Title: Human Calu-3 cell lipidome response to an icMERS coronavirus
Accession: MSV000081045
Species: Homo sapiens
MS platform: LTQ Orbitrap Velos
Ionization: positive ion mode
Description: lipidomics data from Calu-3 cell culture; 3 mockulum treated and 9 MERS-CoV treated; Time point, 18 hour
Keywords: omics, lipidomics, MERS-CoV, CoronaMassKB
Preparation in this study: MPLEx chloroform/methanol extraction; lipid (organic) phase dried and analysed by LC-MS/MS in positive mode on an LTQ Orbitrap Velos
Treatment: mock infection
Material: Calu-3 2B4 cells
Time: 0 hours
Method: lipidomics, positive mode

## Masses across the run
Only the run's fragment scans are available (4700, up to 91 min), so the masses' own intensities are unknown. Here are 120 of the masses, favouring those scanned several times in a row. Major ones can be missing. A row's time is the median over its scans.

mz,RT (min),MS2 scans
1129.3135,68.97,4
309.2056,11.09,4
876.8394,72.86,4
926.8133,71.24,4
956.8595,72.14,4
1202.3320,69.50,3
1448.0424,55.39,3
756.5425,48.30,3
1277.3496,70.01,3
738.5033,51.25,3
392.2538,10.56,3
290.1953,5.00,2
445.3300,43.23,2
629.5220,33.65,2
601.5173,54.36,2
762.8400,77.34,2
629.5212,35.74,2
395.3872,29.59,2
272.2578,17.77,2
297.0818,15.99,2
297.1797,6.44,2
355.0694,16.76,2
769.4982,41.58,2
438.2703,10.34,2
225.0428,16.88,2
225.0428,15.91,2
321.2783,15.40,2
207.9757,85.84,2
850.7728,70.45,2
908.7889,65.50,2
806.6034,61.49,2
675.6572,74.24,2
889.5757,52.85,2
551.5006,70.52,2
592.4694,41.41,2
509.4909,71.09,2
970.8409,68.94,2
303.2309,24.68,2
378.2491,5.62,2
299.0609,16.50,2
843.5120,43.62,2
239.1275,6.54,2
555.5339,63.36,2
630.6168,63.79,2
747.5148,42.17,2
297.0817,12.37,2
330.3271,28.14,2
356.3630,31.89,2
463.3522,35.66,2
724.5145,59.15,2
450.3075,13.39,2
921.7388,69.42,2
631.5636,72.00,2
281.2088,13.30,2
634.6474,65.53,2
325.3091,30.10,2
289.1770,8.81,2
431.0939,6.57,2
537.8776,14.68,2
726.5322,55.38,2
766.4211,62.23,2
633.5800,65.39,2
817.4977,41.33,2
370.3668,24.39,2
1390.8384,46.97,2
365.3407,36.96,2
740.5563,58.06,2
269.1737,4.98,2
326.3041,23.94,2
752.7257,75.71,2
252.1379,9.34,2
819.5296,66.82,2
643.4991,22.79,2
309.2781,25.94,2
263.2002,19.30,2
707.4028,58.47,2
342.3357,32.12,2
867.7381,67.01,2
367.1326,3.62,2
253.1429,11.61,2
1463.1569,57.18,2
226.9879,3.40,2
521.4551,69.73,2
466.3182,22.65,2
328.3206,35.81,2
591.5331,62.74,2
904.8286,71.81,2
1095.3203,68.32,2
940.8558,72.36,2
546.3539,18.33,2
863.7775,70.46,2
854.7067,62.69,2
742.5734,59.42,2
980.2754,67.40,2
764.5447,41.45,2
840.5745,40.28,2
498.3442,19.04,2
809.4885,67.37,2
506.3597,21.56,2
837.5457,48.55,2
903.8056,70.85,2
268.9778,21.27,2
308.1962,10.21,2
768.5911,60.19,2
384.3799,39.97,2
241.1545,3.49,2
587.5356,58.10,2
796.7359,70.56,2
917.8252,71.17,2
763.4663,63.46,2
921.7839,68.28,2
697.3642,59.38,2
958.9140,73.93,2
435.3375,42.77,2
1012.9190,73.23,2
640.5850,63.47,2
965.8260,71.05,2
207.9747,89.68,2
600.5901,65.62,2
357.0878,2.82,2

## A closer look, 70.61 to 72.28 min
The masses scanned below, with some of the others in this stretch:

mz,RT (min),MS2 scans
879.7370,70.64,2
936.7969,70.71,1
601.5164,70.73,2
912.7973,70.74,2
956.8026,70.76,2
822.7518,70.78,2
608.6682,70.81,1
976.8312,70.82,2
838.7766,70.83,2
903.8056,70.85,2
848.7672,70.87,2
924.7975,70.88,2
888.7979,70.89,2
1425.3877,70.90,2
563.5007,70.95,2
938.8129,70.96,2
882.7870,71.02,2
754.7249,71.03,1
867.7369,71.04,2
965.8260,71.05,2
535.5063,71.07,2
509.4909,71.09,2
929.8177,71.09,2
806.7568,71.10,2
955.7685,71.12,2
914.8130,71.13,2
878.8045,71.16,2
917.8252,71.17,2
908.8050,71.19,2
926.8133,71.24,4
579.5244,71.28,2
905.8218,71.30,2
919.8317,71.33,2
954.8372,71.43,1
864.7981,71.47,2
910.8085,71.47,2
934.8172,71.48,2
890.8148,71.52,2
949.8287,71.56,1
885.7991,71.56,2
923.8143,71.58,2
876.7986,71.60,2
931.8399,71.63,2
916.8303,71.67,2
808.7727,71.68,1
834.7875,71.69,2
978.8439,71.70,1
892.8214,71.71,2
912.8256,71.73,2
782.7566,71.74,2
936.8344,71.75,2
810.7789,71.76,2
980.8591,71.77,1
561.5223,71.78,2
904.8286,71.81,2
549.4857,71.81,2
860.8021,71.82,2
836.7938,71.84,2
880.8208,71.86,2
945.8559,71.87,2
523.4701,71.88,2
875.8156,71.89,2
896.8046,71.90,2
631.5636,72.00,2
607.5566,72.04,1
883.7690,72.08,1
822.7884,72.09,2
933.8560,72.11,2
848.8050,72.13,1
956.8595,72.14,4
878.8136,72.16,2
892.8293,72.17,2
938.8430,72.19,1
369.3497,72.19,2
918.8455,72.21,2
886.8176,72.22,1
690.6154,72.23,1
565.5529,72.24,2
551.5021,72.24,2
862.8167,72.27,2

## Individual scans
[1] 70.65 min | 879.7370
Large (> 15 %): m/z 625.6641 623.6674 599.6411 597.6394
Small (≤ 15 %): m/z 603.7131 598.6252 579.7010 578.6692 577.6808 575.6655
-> Ion formula C55H100NaO6+; adduct and structure open. A better scan would help confirm this.

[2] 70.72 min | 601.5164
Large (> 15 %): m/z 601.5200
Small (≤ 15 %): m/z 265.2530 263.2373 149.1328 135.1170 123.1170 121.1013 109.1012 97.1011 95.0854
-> Ion C39H69O4+, likely [M+H-H2O]+ of C39H70O5; structure open. (p = 0.90).
Assigned peaks:
601.5200: C39H69O4+ precursor
265.2530: C18H33O+
263.2373: C18H31O+
149.1328: C11H17+
135.1170: C10H15+
123.1170: C9H15+
121.1013: C9H13+
109.1012: C8H13+
97.1011: C7H13+
95.0854: C7H11+

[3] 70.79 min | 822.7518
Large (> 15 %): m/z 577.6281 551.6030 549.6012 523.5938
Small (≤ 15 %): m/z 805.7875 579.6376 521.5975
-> Tentative composition C51H100NO6+.

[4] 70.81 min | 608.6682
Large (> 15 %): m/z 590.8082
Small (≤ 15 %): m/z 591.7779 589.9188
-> Tentative composition C41H86NO+.

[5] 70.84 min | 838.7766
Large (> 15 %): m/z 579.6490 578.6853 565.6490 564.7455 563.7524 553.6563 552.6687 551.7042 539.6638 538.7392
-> Tentative composition C52H102NO6+. What was isolated is the M+2 isotope of that ion.

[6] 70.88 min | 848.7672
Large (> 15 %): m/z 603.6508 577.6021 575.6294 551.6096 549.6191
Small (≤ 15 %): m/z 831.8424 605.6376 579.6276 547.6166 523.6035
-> Tentative composition C53H102NO6+. A better scan would help confirm this.

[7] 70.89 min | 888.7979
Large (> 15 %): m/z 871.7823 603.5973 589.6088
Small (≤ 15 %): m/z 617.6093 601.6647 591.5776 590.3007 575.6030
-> Tentative composition C56H106NO6+. A better scan would help confirm this.

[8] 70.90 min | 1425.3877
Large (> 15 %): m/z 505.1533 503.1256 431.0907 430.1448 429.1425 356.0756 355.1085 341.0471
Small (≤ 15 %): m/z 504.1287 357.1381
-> Reads as siloxane background ion. A better scan would help confirm this. (p = 0.93)

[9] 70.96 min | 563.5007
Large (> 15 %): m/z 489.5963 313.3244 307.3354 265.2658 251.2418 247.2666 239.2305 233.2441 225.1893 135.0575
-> Ion formula C36H67O4+; adduct and structure open. A better scan would help confirm this.

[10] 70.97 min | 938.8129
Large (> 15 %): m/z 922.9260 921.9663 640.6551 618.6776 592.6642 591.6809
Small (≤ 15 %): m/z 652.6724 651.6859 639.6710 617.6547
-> Tentative composition C60H108NO6+.

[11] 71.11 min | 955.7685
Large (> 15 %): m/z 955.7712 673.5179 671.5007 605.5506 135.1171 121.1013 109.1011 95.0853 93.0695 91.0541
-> Tentative composition C61H104NaO6+.
Assigned peaks:
955.7712: C61H104NaO6+ precursor
671.5007: C43H68NaO4+
135.1171: C10H15+
121.1013: C9H13+
109.1011: C8H13+
95.0853: C7H11+
93.0695: C7H9+
91.0541: C7H7+

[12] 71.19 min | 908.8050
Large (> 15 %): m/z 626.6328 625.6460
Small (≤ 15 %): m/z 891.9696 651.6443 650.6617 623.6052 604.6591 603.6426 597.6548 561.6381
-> Tentative composition C59H106NO5+. Another ion of the same compound would help confirm this.

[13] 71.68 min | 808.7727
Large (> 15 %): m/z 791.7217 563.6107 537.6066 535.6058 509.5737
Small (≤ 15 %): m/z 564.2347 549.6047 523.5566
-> Tentative composition C51H102NO5+. A better scan would help confirm this. (p = 0.69).
Assigned peaks:
563.6107: C39H79O+

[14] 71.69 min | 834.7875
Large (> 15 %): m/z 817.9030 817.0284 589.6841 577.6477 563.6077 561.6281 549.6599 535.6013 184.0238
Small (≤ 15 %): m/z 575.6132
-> Tentative composition C53H104NO5+.

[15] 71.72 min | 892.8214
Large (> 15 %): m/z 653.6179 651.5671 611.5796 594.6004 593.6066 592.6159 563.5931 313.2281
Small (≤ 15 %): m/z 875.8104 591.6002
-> Ion formula C56H108NO6+; adduct and structure open. What was isolated is the M+2 isotope of that ion.

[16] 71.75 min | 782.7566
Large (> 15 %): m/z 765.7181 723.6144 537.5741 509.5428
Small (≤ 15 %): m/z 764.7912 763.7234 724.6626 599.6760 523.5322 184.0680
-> Tentative composition C49H100NO5+. A better scan would help confirm this.

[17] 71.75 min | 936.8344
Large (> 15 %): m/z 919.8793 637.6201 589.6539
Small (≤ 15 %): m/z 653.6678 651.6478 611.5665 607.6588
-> Tentative composition C61H110NO5+. A better scan would help confirm this.

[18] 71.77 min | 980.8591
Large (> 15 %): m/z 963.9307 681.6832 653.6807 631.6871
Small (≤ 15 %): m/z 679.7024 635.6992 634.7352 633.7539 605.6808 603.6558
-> Tentative composition C63H114NO6+. A better scan would help confirm this.

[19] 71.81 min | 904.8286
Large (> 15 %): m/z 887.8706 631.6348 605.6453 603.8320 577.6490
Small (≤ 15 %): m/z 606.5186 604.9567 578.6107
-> Ion formula C57H110NO6+; adduct and structure open. A better scan would help confirm this.

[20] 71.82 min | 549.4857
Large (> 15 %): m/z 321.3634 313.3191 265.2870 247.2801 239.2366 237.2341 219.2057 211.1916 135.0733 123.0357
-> Ion formula C35H65O4+; adduct and structure open. A better scan would help confirm this.

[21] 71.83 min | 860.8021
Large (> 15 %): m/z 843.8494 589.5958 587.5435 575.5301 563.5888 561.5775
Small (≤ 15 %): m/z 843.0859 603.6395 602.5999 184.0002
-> Tentative composition C55H106NO5+. A better scan would help confirm this.

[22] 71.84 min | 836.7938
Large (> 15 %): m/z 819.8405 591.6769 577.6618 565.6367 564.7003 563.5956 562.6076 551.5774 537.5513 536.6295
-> Tentative composition C53H104NO5+. What was isolated is the M+2 isotope of that ion.

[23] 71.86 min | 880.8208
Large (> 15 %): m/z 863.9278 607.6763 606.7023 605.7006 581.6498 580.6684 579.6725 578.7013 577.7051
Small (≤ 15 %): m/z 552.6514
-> Tentative composition C55H108NO6+. What was isolated is the M+2 isotope of that ion.

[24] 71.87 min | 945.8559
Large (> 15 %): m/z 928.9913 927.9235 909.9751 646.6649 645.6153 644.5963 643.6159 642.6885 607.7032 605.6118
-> Tentative composition C59H113N2O6+. Another ion of the same compound would help confirm this.

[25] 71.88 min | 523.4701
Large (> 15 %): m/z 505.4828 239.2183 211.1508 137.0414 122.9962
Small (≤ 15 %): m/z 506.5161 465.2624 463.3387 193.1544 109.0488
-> Ion formula C33H63O4+; adduct and structure open. A better scan would help confirm this.

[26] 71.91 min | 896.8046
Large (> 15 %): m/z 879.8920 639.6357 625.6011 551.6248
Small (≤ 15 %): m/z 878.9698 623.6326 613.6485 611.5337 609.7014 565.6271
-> Tentative composition C58H106NO5+. A better scan would help confirm this.

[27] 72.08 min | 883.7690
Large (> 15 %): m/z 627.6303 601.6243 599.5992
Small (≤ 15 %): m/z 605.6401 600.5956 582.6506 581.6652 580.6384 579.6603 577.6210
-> Ion C55H104NaO6+, likely [M+Na]+ of C55H104O6; structure open. (p = 0.92). Class: Glycerolipids. A better scan would help confirm this.
Assigned peaks:
627.6303: C40H83O4+
601.6243: C40H82NaO+
599.5992: C38H79O4+

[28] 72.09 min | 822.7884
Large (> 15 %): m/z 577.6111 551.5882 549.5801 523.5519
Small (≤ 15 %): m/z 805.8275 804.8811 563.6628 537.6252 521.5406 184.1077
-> Tentative composition C52H104NO5+. A better scan would help confirm this.

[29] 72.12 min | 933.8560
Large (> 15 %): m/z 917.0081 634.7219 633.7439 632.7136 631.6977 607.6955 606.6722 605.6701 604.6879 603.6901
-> Tentative composition C58H113N2O6+. Another ion of the same compound would help confirm this.

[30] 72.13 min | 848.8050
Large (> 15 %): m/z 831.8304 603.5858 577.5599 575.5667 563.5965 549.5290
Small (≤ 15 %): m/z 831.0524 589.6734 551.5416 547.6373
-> Tentative composition C54H106NO5+.

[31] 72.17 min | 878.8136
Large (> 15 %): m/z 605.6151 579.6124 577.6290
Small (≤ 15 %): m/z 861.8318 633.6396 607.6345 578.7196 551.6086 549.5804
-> Comes out with scan 27, and together they fit one molecule, C55H104O6, as [M+Na]+ there and [M+NH4]+ here. So this ion is probably C55H108NO6+.

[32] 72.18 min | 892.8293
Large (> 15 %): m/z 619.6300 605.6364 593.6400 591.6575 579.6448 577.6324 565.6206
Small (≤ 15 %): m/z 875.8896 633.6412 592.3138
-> Tentative composition C56H110NO6+.

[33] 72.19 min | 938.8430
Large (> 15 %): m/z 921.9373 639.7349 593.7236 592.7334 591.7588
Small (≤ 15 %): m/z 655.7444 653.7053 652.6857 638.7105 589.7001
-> Tentative composition C61H110NO5+. What was isolated is the M+2 isotope of that ion.

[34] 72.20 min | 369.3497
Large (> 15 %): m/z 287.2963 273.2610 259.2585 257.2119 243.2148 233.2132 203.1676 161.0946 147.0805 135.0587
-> Ion formula C27H45+; adduct and structure open. A better scan would help confirm this. Much of the strong signal is not assigned to this ion.

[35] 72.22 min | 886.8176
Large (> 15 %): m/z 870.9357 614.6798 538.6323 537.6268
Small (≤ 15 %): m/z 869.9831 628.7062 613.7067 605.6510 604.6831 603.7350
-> Tentative composition C57H108NO5+. A better scan would help confirm this. Much of the strong signal is not assigned to this ion.

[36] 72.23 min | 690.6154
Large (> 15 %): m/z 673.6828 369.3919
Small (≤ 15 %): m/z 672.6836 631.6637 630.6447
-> Tentative composition C47H80NO2+. A better scan would help confirm this. Much of the strong signal is not assigned to this ion.

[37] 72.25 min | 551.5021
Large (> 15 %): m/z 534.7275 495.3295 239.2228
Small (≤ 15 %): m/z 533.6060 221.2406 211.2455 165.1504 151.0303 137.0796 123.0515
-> Ion formula C35H67O4+; adduct and structure open. A better scan would help confirm this.

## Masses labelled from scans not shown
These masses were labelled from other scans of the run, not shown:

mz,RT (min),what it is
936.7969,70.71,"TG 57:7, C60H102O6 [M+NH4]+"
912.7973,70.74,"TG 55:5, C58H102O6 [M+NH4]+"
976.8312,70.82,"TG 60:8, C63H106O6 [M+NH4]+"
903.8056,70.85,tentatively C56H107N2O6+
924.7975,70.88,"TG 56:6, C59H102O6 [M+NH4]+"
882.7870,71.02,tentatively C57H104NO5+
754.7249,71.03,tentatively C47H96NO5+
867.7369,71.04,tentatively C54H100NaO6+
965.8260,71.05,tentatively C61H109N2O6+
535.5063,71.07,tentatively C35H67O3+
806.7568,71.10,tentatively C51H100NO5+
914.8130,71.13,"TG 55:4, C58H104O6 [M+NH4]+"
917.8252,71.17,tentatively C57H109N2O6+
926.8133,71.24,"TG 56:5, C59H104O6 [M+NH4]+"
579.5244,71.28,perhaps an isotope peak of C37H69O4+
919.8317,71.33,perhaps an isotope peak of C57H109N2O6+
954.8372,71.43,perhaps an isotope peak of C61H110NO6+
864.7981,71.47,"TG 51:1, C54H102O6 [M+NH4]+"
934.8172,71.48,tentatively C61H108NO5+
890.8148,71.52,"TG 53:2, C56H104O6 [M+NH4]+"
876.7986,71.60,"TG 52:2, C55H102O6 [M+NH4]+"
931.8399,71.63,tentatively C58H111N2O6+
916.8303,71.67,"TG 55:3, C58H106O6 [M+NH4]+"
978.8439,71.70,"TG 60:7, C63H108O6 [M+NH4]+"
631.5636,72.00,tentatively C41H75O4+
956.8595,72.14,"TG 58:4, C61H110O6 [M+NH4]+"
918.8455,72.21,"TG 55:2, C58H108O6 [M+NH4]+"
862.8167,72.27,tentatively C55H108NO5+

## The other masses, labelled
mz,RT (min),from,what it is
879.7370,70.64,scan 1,probably C55H100NaO6+
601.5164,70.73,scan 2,probably C39H70O5 [M+H-H2O]+
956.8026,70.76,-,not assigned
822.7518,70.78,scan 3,tentatively C51H100NO6+
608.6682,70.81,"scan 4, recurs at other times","tentatively C41H86NO+ (perhaps background, or a peak's tail)"
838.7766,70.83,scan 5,perhaps an isotope peak of C52H102NO6+
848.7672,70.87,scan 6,tentatively C53H102NO6+
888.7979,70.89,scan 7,tentatively C56H106NO6+
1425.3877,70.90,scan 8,probably a siloxane background ion
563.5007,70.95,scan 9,probably C36H67O4+
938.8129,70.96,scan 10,tentatively C60H108NO6+
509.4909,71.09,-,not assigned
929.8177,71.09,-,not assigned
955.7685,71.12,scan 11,tentatively C61H104NaO6+
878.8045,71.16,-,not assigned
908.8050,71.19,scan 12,tentatively C59H106NO5+
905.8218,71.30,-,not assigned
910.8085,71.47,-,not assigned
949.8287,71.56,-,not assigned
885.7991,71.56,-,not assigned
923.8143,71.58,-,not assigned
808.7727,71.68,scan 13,tentatively C51H102NO5+
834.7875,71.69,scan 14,tentatively C53H104NO5+
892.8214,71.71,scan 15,perhaps an isotope peak of C56H108NO6+
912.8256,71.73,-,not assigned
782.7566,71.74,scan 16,tentatively C49H100NO5+
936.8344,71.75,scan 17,tentatively C61H110NO5+
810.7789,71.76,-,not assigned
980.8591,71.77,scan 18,tentatively C63H114NO6+
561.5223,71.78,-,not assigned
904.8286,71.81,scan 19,probably C57H110NO6+
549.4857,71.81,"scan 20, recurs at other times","probably C35H65O4+ (perhaps background, or a peak's tail)"
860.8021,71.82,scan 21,tentatively C55H106NO5+
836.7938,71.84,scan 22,perhaps an isotope peak of C53H104NO5+
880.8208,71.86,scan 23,perhaps an isotope peak of C55H108NO6+
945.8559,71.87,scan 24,tentatively C59H113N2O6+
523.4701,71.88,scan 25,probably C33H63O4+
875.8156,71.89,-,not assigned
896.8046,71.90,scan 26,tentatively C58H106NO5+
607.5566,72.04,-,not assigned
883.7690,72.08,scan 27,probably C55H104O6 [M+Na]+
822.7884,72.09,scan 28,tentatively C52H104NO5+
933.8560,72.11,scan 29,tentatively C58H113N2O6+
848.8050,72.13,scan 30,tentatively C54H106NO5+
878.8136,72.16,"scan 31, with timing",probably [M+NH4]+ of the molecule that gives 883.7690 (C55H104O6)
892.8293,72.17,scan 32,tentatively C56H110NO6+
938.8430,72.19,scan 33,perhaps an isotope peak of C61H110NO5+
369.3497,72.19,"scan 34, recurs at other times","probably C27H45+ (the spectrum may be mixed) (perhaps background, or a peak's tail)"
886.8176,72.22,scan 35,tentatively C57H108NO5+ (the spectrum may be mixed)
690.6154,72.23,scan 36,tentatively C47H80NO2+ (the spectrum may be mixed)
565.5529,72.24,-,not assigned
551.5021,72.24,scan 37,probably C35H67O4+

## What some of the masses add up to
- At 72.08 min, 2 masses probably come from one molecule, C55H104O6: 883.7690 [M+Na]+ and 878.8136 [M+NH4]+.